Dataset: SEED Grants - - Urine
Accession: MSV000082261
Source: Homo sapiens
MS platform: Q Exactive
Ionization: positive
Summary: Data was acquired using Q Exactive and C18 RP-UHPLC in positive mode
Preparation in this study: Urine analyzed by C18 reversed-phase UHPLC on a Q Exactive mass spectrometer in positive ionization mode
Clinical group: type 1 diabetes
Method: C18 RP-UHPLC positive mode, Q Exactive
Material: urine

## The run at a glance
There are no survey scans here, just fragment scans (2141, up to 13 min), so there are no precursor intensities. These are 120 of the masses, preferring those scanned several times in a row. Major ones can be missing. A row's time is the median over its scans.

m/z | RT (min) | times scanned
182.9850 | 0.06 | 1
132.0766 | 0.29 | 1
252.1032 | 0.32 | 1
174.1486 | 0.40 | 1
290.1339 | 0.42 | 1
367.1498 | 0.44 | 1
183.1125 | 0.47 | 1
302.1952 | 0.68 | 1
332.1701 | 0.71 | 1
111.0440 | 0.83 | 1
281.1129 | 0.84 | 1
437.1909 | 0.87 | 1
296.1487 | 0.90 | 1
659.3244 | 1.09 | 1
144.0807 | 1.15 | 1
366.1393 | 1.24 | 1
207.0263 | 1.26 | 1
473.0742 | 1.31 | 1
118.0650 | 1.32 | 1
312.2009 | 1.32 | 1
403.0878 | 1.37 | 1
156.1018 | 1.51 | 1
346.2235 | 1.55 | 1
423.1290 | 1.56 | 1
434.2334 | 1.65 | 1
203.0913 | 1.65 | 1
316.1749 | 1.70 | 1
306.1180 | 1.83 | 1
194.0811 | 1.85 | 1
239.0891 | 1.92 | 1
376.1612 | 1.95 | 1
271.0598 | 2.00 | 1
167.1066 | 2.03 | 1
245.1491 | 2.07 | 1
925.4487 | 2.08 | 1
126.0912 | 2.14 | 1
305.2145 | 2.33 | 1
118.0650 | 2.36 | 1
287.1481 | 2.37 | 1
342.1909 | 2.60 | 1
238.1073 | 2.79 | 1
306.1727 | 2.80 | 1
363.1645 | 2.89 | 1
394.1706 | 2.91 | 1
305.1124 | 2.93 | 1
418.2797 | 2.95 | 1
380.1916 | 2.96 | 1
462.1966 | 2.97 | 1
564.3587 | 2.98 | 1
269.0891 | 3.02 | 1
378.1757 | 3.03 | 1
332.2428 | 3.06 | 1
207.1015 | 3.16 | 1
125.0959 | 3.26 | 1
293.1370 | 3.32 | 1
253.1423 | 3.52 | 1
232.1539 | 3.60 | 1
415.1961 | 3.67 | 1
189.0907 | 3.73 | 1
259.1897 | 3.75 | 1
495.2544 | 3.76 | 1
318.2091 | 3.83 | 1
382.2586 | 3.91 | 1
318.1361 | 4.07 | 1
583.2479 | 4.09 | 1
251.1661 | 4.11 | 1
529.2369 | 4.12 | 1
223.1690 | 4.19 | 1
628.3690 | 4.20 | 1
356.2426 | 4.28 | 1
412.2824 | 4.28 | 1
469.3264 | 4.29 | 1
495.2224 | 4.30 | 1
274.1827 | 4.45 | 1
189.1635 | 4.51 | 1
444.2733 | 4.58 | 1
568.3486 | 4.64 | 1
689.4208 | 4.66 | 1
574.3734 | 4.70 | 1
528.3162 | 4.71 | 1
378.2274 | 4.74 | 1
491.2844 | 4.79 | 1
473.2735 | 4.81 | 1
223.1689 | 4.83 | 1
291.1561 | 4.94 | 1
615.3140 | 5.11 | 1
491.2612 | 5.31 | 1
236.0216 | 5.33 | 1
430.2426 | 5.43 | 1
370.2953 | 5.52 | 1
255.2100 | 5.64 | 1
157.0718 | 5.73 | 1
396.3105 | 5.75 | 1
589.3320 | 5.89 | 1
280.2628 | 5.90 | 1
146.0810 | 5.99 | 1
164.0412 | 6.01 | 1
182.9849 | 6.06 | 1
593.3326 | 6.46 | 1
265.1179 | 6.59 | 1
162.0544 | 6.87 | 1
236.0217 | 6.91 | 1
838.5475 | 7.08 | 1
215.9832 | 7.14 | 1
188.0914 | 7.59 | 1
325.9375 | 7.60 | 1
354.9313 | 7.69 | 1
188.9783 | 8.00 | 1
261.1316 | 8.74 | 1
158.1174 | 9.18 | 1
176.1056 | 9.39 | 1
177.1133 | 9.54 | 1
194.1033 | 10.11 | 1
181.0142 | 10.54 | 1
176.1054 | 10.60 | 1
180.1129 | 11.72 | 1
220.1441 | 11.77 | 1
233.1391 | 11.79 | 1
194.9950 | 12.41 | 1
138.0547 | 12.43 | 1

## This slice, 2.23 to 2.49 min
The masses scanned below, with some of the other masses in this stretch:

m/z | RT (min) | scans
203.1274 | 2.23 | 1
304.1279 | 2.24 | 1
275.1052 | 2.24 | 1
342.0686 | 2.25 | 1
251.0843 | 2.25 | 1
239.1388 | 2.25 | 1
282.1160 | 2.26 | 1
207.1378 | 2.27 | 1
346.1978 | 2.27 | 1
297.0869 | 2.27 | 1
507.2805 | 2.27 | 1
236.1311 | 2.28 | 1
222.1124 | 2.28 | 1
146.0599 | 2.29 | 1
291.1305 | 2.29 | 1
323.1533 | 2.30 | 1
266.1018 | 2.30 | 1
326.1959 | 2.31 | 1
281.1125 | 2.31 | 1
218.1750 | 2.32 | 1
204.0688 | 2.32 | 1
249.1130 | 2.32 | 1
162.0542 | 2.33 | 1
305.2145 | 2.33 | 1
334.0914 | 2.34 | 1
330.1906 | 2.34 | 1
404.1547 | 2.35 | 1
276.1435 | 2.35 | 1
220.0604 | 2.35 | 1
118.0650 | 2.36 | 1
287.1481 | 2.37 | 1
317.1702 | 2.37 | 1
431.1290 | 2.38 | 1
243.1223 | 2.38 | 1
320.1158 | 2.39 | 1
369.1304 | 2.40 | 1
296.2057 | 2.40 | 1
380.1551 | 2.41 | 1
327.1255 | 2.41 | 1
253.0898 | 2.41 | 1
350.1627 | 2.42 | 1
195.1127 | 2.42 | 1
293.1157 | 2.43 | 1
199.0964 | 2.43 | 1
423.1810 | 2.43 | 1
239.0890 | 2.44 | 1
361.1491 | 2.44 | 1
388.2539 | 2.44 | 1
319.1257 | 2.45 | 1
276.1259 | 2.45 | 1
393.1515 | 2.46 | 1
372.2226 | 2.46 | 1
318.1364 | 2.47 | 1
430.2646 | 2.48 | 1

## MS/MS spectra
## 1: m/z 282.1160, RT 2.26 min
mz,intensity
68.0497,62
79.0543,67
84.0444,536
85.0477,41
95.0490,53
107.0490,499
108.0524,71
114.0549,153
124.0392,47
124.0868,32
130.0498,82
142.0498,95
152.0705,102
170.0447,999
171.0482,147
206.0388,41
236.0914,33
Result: Ion C13H17N2O5+, likely [M+H]+ of C13H16N2O5; structure open. Likely class: Carboxylic acids and derivatives. What was isolated is the M+1 isotope of that ion.

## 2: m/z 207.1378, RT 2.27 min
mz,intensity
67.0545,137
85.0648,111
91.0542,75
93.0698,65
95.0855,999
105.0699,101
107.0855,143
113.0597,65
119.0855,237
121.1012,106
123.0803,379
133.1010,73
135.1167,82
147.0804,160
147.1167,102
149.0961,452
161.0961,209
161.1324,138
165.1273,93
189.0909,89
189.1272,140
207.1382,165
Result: The ion is C13H19O2+.
Fragment ions: 67.0545 C5H7+ (loss of C8H12O2); 85.0648 C5H9O+ (loss of C8H10O); 91.0542 C7H7+ (loss of C6H12O2); 93.0698 C7H9+ (loss of C6H10O2); 95.0855 C7H11+ (loss of C6H8O2); 105.0699 C8H9+ (loss of C5H10O2); 107.0855 C8H11+ (loss of C5H8O2); 113.0597 C6H9O2+ (loss of C7H10); 119.0855 C9H11+ (loss of C4H8O2); 121.1012 C9H13+ (loss of C4H6O2); 123.0803 C8H11O+ (loss of C5H8O); 133.1010 C10H13+ (loss of C3H6O2); 135.1167 C10H15+ (loss of C3H4O2); 147.0804 C10H11O+ (loss of C3H8O); 147.1167 C11H15+ (loss of C2H4O2); 149.0961 C10H13O+ (loss of C3H6O); 161.0961 C11H13O+ (loss of C2H6O); 161.1324 C12H17+ (loss of CH2O2); 165.1273 C11H17O+ (loss of C2H2O); 189.1272 C13H17O+ (loss of H2O); 207.1382 C13H19O2+ precursor

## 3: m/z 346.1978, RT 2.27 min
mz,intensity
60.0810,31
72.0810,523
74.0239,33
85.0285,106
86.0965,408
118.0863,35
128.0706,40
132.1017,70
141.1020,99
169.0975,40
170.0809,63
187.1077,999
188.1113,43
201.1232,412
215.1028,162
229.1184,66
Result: Tentatively Asp-Val-Leu, CC(C)CC(NC(=O)C(NC(=O)C(N)CC(=O)O)C(C)C)C(=O)O or a related isomer (C15H27N3O6, [M+H]+).
Fragment ions: 72.0810 C4H10N+; 85.0285 C4H5O2+; 86.0965 C5H12N+; 132.1017 C6H14NO2+; 141.1020 C7H13N2O+; 169.0975 C8H13N2O2+ (loss of C7H15NO4); 170.0809 C8H12NO3+ (loss of C7H16N2O3); 187.1077 C8H15N2O3+ (loss of C7H13NO3); 201.1232 C9H17N2O3+ (loss of C6H11NO3); 215.1028 C9H15N2O4+ (loss of C6H13NO2); 229.1184 C10H17N2O4+ (loss of C5H11NO2)

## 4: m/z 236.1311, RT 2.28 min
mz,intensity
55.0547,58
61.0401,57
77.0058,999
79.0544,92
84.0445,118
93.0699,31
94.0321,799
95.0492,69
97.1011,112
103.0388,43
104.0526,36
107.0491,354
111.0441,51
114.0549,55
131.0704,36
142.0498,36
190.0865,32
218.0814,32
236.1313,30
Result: Candidate ion formulas, none certain: C10H22NO3S+ 0.88. The first would be C10H21NO3S as [M+H]+. Under C10H22NO3S+: fragments: 114.0549 C5H8NO2+, 111.0441 C6H7O2+, 107.0491 C7H7O+, 103.0388 C4H7O3+, 97.1011 C7H13+, 95.0492 C6H7O+, 94.0321 C2H8NOS+, 84.0445 C4H6NO+, 79.0544 C6H7+, 77.0058 C2H5OS+, 55.0547 C4H7+. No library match.

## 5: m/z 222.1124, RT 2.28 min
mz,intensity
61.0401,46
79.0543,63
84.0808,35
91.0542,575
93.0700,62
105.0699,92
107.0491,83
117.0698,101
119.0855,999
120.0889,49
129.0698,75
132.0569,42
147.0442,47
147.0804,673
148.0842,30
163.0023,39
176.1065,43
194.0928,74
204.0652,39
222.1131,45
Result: The ion is C12H16NO3+.
Fragment ions: 79.0543 C6H7+ (loss of C6H9NO3); 91.0542 C7H7+ (loss of C5H9NO3); 93.0700 C7H9+ (loss of C5H7NO3); 105.0699 C8H9+ (loss of C4H7NO3); 107.0491 C7H7O+ (loss of C5H9NO2); 117.0698 C9H9+ (loss of C3H7NO3); 119.0855 C9H11+ (loss of C3H5NO3); 129.0698 C10H9+ (loss of C2H7NO3); 147.0442 C9H7O2+ (loss of C3H9NO); 147.0804 C10H11O+ (loss of C2H5NO2); 176.1065 C11H14NO+ (loss of CH2O2); 222.1131 C12H16NO3+ precursor

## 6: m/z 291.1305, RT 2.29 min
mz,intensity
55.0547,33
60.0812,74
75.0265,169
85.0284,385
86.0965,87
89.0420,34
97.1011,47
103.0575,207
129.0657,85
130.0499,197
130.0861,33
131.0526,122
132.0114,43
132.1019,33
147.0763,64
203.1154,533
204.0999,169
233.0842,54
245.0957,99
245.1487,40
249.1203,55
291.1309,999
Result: Ion C13H20N2NaO4+, likely [M+Na]+ of C13H20N2O4; structure open. Another ion of the same compound would help confirm this.
Fragment ions: 55.0547 C4H7+; 60.0812 C3H10N+; 85.0284 C4H5O2+; 86.0965 C5H12N+; 97.1011 C7H13+ (loss of C6H7N2NaO4); 129.0657 C5H9N2O2+ (loss of C8H11NaO2); 130.0499 C5H8NO3+ (loss of C8H12NNaO); 130.0861 C6H12NO2+ (loss of C7H8NNaO2); 132.1019 C6H14NO2+ (loss of C7H6NNaO2); 147.0763 C5H11N2O3+ (loss of C8H9NaO); 203.1154 C10H16N2NaO+ (loss of C3H4O3); 204.0999 C10H15NNaO2+ (loss of C3H5NO2); 249.1203 C11H18N2NaO3+ (loss of C2H2O); 291.1309 C13H20N2NaO4+ precursor

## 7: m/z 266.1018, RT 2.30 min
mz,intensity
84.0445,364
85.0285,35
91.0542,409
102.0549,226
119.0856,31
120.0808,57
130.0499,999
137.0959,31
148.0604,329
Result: [M+H]+, C13H15NO5, O=C(O)CCC(NC(=O)Cc1ccccc1)C(=O)O, N-Phenylacetylglutamic acid [level 2].
Fragment ions: 84.0445 C4H6NO+ (loss of C9H10O4); 85.0285 C4H5O2+ (loss of C9H11NO3); 91.0542 C7H7+ benzyl/tropylium; 102.0549 C4H8NO2+ (loss of C9H8O3); 130.0499 C5H8NO3+ (loss of C8H8O2); 148.0604 C5H10NO4+ from *NC(CCC(=O)O)C(=O)O

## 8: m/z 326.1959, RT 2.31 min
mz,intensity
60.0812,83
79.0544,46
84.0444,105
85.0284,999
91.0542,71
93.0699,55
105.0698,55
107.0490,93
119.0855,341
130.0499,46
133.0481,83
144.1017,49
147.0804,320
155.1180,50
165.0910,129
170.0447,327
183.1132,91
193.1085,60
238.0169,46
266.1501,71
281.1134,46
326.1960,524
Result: [M+H]+ of CAR 10:3;O, C17H27NO5 (rule-based lipid annotation).
Fragment ions: 60.0812 C3H10N+; 79.0544 C6H7+; 84.0444 C4H6NO+; 85.0284 C4H5O2+; 91.0542 C7H7+; 93.0699 C7H9+; 105.0698 C8H9+; 107.0490 C7H7O+; 119.0855 C9H11+; 130.0499 C5H8NO3+ (loss of C12H20O2); 144.1017 C7H14NO2+ (loss of C10H14O3); 147.0804 C10H11O+ (loss of C7H17NO4); 165.0910 C10H13O2+ (loss of C7H15NO3); 170.0447 C7H8NO4+ (loss of C10H20O); 326.1960 C17H28NO5+ precursor

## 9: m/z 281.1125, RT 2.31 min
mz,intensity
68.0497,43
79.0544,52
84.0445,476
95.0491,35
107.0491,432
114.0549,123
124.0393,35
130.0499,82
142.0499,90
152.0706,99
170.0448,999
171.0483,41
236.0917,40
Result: Ion C13H17N2O5+, likely [M+H]+ of C13H16N2O5; structure open.
Candidates for C13H16N2O5 [M+H]+, with the chance of each: 0.22 5-amino-5-oxo-2-[(2-phenoxyacetyl)amino]pentanoic acid, NC(=O)CCC(NC(=O)COc1ccccc1)C(=O)O (in silico); 0.78 not listed
Fragment ions: 68.0497 C4H6N+; 79.0544 C6H7+; 84.0445 C4H6NO+ (loss of C9H11NO4); 107.0491 C7H7O+ (loss of C6H10N2O4); 114.0549 C5H8NO2+ (loss of C8H9NO3); 130.0499 C5H8NO3+ (loss of C8H9NO2); 142.0499 C6H8NO3+ (loss of C7H9NO2); 152.0706 C8H10NO2+ (loss of C5H7NO3); 170.0448 C7H8NO4+ (loss of C6H9NO)

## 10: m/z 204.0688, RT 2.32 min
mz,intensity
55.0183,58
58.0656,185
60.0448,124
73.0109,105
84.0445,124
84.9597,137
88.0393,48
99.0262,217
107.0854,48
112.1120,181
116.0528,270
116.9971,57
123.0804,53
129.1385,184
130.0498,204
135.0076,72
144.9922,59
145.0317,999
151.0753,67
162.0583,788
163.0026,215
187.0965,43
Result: Ion C8H14NO3S+, likely [M+H]+ of C8H13NO3S; structure open. Likely class: Carboxylic acids and derivatives.
Candidates for C8H13NO3S [M+H]+, with the chance of each: 0.22 3-acetyl-2-ethyl-1,3-thiazolidine-4-carboxylic acid, CCC1SCC(C(=O)O)N1C(C)=O; 0.12 N-acetyl-S-allylcysteine, C=CCSCC(NC(C)=O)C(=O)O; 0.66 not listed
Fragment ions: 55.0183 C3H3O+ (loss of C5H11NO2S); 58.0656 C3H8N+ (loss of C5H6O3S); 60.0448 C2H6NO+ (loss of C6H8O2S); 73.0109 C3H5S+ (loss of C5H9NO3); 84.0445 C4H6NO+ (loss of C4H8O2S); 88.0393 C3H6NO2+ (loss of C5H8OS); 99.0262 C5H7S+ (loss of C3H7NO3); 107.0854 C8H11+ (loss of H3NO3S); 112.1120 C7H14N+ (loss of CO3S); 116.0528 C5H10NS+ (loss of C3H4O3); 123.0804 C8H11O+ (loss of H3NO2S); 130.0498 C5H8NO3+ (loss of C3H6S); 145.0317 C6H9O2S+ (loss of C2H5NO); 162.0583 C6H12NO2S+ (loss of C2H2O)

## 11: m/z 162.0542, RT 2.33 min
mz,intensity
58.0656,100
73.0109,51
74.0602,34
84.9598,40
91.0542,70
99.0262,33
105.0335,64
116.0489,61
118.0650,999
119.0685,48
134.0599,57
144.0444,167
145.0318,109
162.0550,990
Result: Ion C9H8NO2+, likely [M+H]+ of C9H7NO2; structure open.
Fragment ions: 91.0542 C7H7+ (loss of C2HNO2); 105.0335 C7H5O+ (loss of C2H3NO); 116.0489 C8H6N+ (loss of CH2O2); 118.0650 C8H8N+ (loss of CO2); 134.0599 C8H8NO+ (loss of CO); 144.0444 C9H6NO+ (loss of H2O); 162.0550 C9H8NO2+ precursor

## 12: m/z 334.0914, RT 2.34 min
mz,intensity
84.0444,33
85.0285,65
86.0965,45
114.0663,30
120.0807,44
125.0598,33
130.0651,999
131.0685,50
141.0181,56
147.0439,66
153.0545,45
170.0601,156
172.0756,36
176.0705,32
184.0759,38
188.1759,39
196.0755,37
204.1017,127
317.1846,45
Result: The ion is C16H16NO7+.
Candidates for C16H17NO8 [M+H-H2O]+, with the chance of each: 0.20 Indolylacetylglucuronide, O=C(Cc1c[nH]c2ccccc12)OC1OC(C(=O)O)C(O)C(O)C1O; 0.80 not listed
Fragment ions: 85.0285 C4H5O2+; 120.0807 C8H10N+; 130.0651 C9H8N+; 141.0181 C6H5O4+ (loss of C10H11NO3); 147.0439 C9H7O2+ (loss of C7H9NO5); 153.0545 C8H9O3+ (loss of C8H7NO4); 170.0601 C11H8NO+ (loss of C5H8O6); 204.1017 C12H14NO2+ (loss of C4H2O5)

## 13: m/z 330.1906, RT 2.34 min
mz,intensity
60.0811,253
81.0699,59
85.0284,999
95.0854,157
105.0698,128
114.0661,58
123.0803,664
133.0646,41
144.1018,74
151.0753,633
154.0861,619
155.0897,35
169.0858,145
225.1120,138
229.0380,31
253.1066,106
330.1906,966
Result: CAR 9:2;O2, C16H27NO6, [M+H]+; acylcarnitine by its class-specific fragments.
Fragment ions: 60.0811 C3H10N+; 81.0699 C6H9+; 85.0284 C4H5O2+; 95.0854 C7H11+; 105.0698 C8H9+; 123.0803 C8H11O+; 133.0646 C9H9O+; 144.1018 C7H14NO2+ (loss of C9H14O4); 151.0753 C9H11O2+ (loss of C7H17NO4); 154.0861 C8H12NO2+ (loss of C8H16O4); 169.0858 C9H13O3+ (loss of C7H15NO3); 225.1120 C12H17O4+ (loss of C4H11NO2); 253.1066 C13H17O5+; 330.1906 C16H28NO6+ precursor

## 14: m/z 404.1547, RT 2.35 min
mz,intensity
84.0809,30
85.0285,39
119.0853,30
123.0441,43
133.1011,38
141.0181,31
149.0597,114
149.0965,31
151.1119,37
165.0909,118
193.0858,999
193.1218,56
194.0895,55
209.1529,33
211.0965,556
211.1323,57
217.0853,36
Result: The ion is C17H26NO10+.
Fragment ions: 123.0441 C7H7O2+; 149.0597 C9H9O2+; 165.0909 C10H13O2+; 193.0858 C11H13O3+; 193.1218 C12H17O2+; 211.0965 C11H15O4+ (loss of C6H11NO6); 211.1323 C12H19O3+ (loss of C5H7NO7)

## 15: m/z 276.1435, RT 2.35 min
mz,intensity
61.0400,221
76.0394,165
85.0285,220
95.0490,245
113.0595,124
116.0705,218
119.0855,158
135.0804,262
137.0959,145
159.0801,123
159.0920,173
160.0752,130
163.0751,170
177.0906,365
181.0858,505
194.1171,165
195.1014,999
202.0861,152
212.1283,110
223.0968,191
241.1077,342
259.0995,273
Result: The ion is C12H22NO6+.
Fragment ions: 85.0285 C4H5O2+ (loss of C8H17NO4); 95.0490 C6H7O+ (loss of C6H15NO5); 113.0595 C6H9O2+ (loss of C6H13NO4); 119.0855 C9H11+; 135.0804 C9H11O+; 137.0959 C9H13O+ (loss of C3H9NO5); 159.0801 C11H11O+; 160.0752 C10H10NO+; 163.0751 C10H11O2+; 177.0906 C11H13O2+; 181.0858 C10H13O3+; 194.1171 C11H16NO2+; 195.1014 C11H15O3+; 212.1283 C11H18NO3+ (loss of CH2O2 + H2O); 223.0968 C12H15O4+ (loss of 2 H2O + NH3); 241.1077 C12H17O5+ (loss of H2O + NH3)

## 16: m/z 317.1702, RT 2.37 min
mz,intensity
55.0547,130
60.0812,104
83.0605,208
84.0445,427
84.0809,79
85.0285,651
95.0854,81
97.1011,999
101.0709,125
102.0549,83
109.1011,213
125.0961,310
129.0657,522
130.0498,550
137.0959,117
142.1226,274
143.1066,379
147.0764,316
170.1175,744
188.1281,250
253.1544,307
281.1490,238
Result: Ion C14H25N2O6+, likely [M+H]+ of C14H24N2O6; structure open. Likely class: Carboxylic acids and derivatives.
Fragment ions: 55.0547 C4H7+; 60.0812 C3H10N+; 83.0605 C4H7N2+; 84.0445 C4H6NO+; 84.0809 C5H10N+; 85.0285 C4H5O2+; 95.0854 C7H11+; 97.1011 C7H13+; 101.0709 C4H9N2O+; 102.0549 C4H8NO2+; 109.1011 C8H13+; 125.0961 C8H13O+ (loss of C6H12N2O5); 129.0657 C5H9N2O2+ (loss of C9H16O4); 130.0498 C5H8NO3+ (loss of C9H17NO3); 137.0959 C9H13O+ (loss of C5H12N2O5); 142.1226 C8H16NO+ (loss of C6H9NO5); 143.1066 C8H15O2+ (loss of C6H10N2O4); 147.0764 C5H11N2O3+ (loss of C9H14O3); 170.1175 C9H16NO2+ (loss of C5H9NO4); 188.1281 C9H18NO3+ (loss of C5H7NO3); 253.1544 C13H21N2O3+ (loss of CH2O2 + H2O); 281.1490 C14H21N2O4+ (loss of 2 H2O)

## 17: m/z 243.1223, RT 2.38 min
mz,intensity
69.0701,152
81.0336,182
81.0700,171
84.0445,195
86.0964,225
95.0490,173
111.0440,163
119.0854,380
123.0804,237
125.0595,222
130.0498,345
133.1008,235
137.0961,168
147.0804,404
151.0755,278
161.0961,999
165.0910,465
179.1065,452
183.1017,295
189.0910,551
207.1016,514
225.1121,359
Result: C12H19O5+ fits the precursor's mass; [M+H]+ of C12H18O5. Structure not assigned.
Fragment ions: 69.0701 C5H9+ (loss of C7H10O5); 81.0336 C5H5O+ (loss of C7H14O4); 81.0700 C6H9+ (loss of C6H10O5); 95.0490 C6H7O+ (loss of C6H12O4); 111.0440 C6H7O2+ (loss of C6H12O3); 119.0854 C9H11+ (loss of C3H8O5); 123.0804 C8H11O+ (loss of C4H8O4); 125.0595 C7H9O2+ (loss of C5H10O3); 133.1008 C10H13+ (loss of C2H6O5); 137.0961 C9H13O+ (loss of C3H6O4); 147.0804 C10H11O+; 151.0755 C9H11O2+ (loss of C3H8O3); 161.0961 C11H13O+; 165.0910 C10H13O2+ (loss of C2H6O3); 179.1065 C11H15O2+ (loss of CH2O2 + H2O); 183.1017 C10H15O3+ (loss of C2H4O2); 189.0910 C12H13O2+ (loss of 3 H2O); 207.1016 C12H15O3+ (loss of 2 H2O); 225.1121 C12H17O4+ (loss of H2O)

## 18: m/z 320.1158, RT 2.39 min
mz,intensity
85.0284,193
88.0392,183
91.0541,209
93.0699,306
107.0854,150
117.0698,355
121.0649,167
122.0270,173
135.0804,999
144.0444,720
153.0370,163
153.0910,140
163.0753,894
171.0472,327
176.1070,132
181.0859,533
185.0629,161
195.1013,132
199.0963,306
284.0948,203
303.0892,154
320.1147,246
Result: Ion C13H22NO6S+, likely [M+H]+ of C13H21NO6S; structure open.
Fragment ions: 85.0284 C4H5O2+; 88.0392 C3H6NO2+; 91.0541 C7H7+; 93.0699 C7H9+; 107.0854 C8H11+; 117.0698 C9H9+; 121.0649 C8H9O+ (loss of C5H13NO5S); 122.0270 C3H8NO2S+ (loss of C10H14O4); 135.0804 C9H11O+ (loss of C4H11NO5S); 144.0444 C9H6NO+; 153.0370 C8H9OS+ (loss of C5H13NO5); 153.0910 C9H13O2+ (loss of C4H9NO4S); 163.0753 C10H11O2+; 171.0472 C8H11O2S+ (loss of C5H11NO4); 176.1070 C11H14NO+; 181.0859 C10H13O3+ (loss of C3H9NO3S); 185.0629 C9H13O2S+ (loss of C4H9NO4); 195.1013 C11H15O3+ (loss of C2H7NO3S); 199.0963 C10H15O4+ (loss of C3H7NO2S); 284.0948 C13H18NO4S+ (loss of 2 H2O); 303.0892 C13H19O6S+ (loss of NH3); 320.1147 C13H22NO6S+ precursor

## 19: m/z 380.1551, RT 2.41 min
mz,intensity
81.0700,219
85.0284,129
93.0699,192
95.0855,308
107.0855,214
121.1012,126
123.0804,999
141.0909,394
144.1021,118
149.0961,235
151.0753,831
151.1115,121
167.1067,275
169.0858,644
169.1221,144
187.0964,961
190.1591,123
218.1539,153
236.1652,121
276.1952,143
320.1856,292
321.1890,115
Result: The ion is C15H26NO10+.
Fragment ions: 81.0700 C6H9+; 85.0284 C4H5O2+; 93.0699 C7H9+; 95.0855 C7H11+; 107.0855 C8H11+; 121.1012 C9H13+; 123.0804 C8H11O+; 141.0909 C8H13O2+; 149.0961 C10H13O+; 151.0753 C9H11O2+; 151.1115 C10H15O+; 167.1067 C10H15O2+; 169.0858 C9H13O3+; 169.1221 C10H17O2+; 187.0964 C9H15O4+ (loss of C6H11NO6); 190.1591 C13H20N+ (loss of C2H6O10)

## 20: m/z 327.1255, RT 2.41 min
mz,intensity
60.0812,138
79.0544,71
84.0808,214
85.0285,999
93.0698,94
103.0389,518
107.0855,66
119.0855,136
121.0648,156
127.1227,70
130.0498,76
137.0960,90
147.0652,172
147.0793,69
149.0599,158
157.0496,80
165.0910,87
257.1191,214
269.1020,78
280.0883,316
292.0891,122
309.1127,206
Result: Mass differences fit H2O + NH3 to 292.0891. Low-mass fragments fit 157.0496 C7H9O4+, 147.0652 C6H11O4+, 137.0960 C9H13O+, 130.0498 C5H8NO3+, 127.1227 C7H15N2+, 121.0648 C8H9O+, 119.0855 C9H11+, 107.0855 C8H11+, 103.0389 C4H7O3+, 93.0698 C7H9+, 85.0285 C4H5O2+, 84.0808 C5H10N+, 79.0544 C6H7+, 60.0812 C3H10N+. Often a marker: 85.0285 (the acylcarnitine marker), 84.0808 (lysine or pipecolate immonium); isomers are possible. Formula: undetermined. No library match.

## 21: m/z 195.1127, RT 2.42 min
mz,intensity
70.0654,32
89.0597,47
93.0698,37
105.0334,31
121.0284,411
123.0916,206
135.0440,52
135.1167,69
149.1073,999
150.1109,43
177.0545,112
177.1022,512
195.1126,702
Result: The ion is C10H15N2O2+.
Fragment ions: 121.0284 C7H5O2+ (loss of C3H10N2); 123.0916 C7H11N2+ (loss of C3H4O2); 135.0440 C8H7O2+ (loss of C2H8N2); 149.1073 C9H13N2+ (loss of CH2O2); 177.1022 C10H13N2O+ (loss of H2O); 195.1126 C10H15N2O2+ precursor

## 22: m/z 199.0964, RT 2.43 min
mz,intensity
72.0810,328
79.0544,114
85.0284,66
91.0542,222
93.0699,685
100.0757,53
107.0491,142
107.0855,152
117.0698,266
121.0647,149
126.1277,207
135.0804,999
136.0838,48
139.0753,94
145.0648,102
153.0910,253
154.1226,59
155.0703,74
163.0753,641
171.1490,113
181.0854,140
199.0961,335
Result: The ion is C10H15O4+.
Fragment ions: 79.0544 C6H7+ (loss of C4H8O4); 85.0284 C4H5O2+ (loss of C6H10O2); 91.0542 C7H7+ (loss of C3H8O4); 93.0699 C7H9+ (loss of C3H6O4); 107.0491 C7H7O+ (loss of C3H8O3); 107.0855 C8H11+ (loss of C2H4O4); 117.0698 C9H9+; 121.0647 C8H9O+ (loss of C2H6O3); 135.0804 C9H11O+ (loss of CH2O2 + H2O); 139.0753 C8H11O2+ (loss of C2H4O2); 145.0648 C10H9O+ (loss of 3 H2O); 153.0910 C9H13O2+ (loss of CH2O2); 155.0703 C8H11O3+ (loss of C2H4O); 163.0753 C10H11O2+ (loss of 2 H2O); 181.0854 C10H13O3+ (loss of H2O); 199.0961 C10H15O4+ precursor

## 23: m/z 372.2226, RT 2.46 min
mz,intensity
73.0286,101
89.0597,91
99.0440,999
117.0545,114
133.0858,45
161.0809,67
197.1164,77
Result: Ion C15H34NO9+, likely [M+NH4]+ of C15H30O9; structure open.
Fragment ions: 73.0286 C3H5O2+; 89.0597 C4H9O2+; 99.0440 C5H7O2+; 117.0545 C5H9O3+; 133.0858 C6H13O3+; 161.0809 C7H13O4+; 197.1164 C11H17O3+

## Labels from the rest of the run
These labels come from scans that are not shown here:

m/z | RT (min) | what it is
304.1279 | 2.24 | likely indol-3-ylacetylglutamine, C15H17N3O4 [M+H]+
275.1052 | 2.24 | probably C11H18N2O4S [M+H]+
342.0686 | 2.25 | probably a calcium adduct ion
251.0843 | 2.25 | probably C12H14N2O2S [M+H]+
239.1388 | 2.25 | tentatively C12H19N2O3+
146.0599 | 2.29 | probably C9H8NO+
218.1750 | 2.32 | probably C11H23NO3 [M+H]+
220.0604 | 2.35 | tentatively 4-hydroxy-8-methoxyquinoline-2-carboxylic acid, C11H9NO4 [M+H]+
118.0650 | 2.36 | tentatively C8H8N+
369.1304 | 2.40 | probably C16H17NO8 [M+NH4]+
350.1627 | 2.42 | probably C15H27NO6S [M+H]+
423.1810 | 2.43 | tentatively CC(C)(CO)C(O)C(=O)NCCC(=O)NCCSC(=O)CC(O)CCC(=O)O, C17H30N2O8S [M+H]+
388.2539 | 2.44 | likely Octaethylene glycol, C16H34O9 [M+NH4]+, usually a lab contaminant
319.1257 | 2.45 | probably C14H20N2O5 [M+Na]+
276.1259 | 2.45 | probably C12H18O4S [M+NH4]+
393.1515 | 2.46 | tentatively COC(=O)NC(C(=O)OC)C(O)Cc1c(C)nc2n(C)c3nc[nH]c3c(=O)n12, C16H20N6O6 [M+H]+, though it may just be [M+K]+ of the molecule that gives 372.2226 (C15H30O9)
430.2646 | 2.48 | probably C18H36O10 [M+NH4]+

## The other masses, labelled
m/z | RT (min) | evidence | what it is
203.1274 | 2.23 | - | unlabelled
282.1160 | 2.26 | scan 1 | perhaps an isotope peak of C13H17N2O5+
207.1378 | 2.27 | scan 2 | C13H19O2+
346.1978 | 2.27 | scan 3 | tentatively Asp-Val-Leu or an isomer, C15H27N3O6 [M+H]+
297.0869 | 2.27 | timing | probably [M+Na]+ of the molecule that gives 275.1052 (C11H18N2O4S)
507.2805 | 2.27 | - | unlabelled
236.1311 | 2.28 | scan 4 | unlabelled
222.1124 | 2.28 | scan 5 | C12H16NO3+
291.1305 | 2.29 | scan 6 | probably C13H20N2O4 [M+Na]+
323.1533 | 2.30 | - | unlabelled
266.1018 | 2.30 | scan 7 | putatively N-Phenylacetylglutamic acid, C13H15NO5 [M+H]+
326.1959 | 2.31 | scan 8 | CAR 10:3;O, C17H27NO5 [M+H]+
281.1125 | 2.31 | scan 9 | probably C13H16N2O5 [M+H]+
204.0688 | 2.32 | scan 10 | probably C8H13NO3S [M+H]+
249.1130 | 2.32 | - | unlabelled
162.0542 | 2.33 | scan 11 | probably C9H7NO2 [M+H]+
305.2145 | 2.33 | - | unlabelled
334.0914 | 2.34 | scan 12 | C16H16NO7+
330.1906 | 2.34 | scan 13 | CAR 9:2;O2, C16H27NO6 [M+H]+
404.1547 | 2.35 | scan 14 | C17H26NO10+
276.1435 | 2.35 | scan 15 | C12H22NO6+
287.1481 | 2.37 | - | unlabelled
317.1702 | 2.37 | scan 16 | probably C14H24N2O6 [M+H]+
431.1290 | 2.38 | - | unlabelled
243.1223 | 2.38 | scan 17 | probably C12H18O5 [M+H]+
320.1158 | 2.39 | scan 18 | probably C13H21NO6S [M+H]+
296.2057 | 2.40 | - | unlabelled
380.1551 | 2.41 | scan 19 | C15H26NO10+
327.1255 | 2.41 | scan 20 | unlabelled
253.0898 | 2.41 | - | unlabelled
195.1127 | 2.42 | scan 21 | C10H15N2O2+
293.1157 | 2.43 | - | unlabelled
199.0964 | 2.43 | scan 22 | C10H15O4+
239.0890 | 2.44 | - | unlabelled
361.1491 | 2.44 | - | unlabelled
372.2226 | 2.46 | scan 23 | probably C15H30O9 [M+NH4]+
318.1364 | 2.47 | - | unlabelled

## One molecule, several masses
- At 2.24 min, 2 masses probably come from one molecule, C11H18N2O4S: 275.1052 [M+H]+ and 297.0869 [M+Na]+.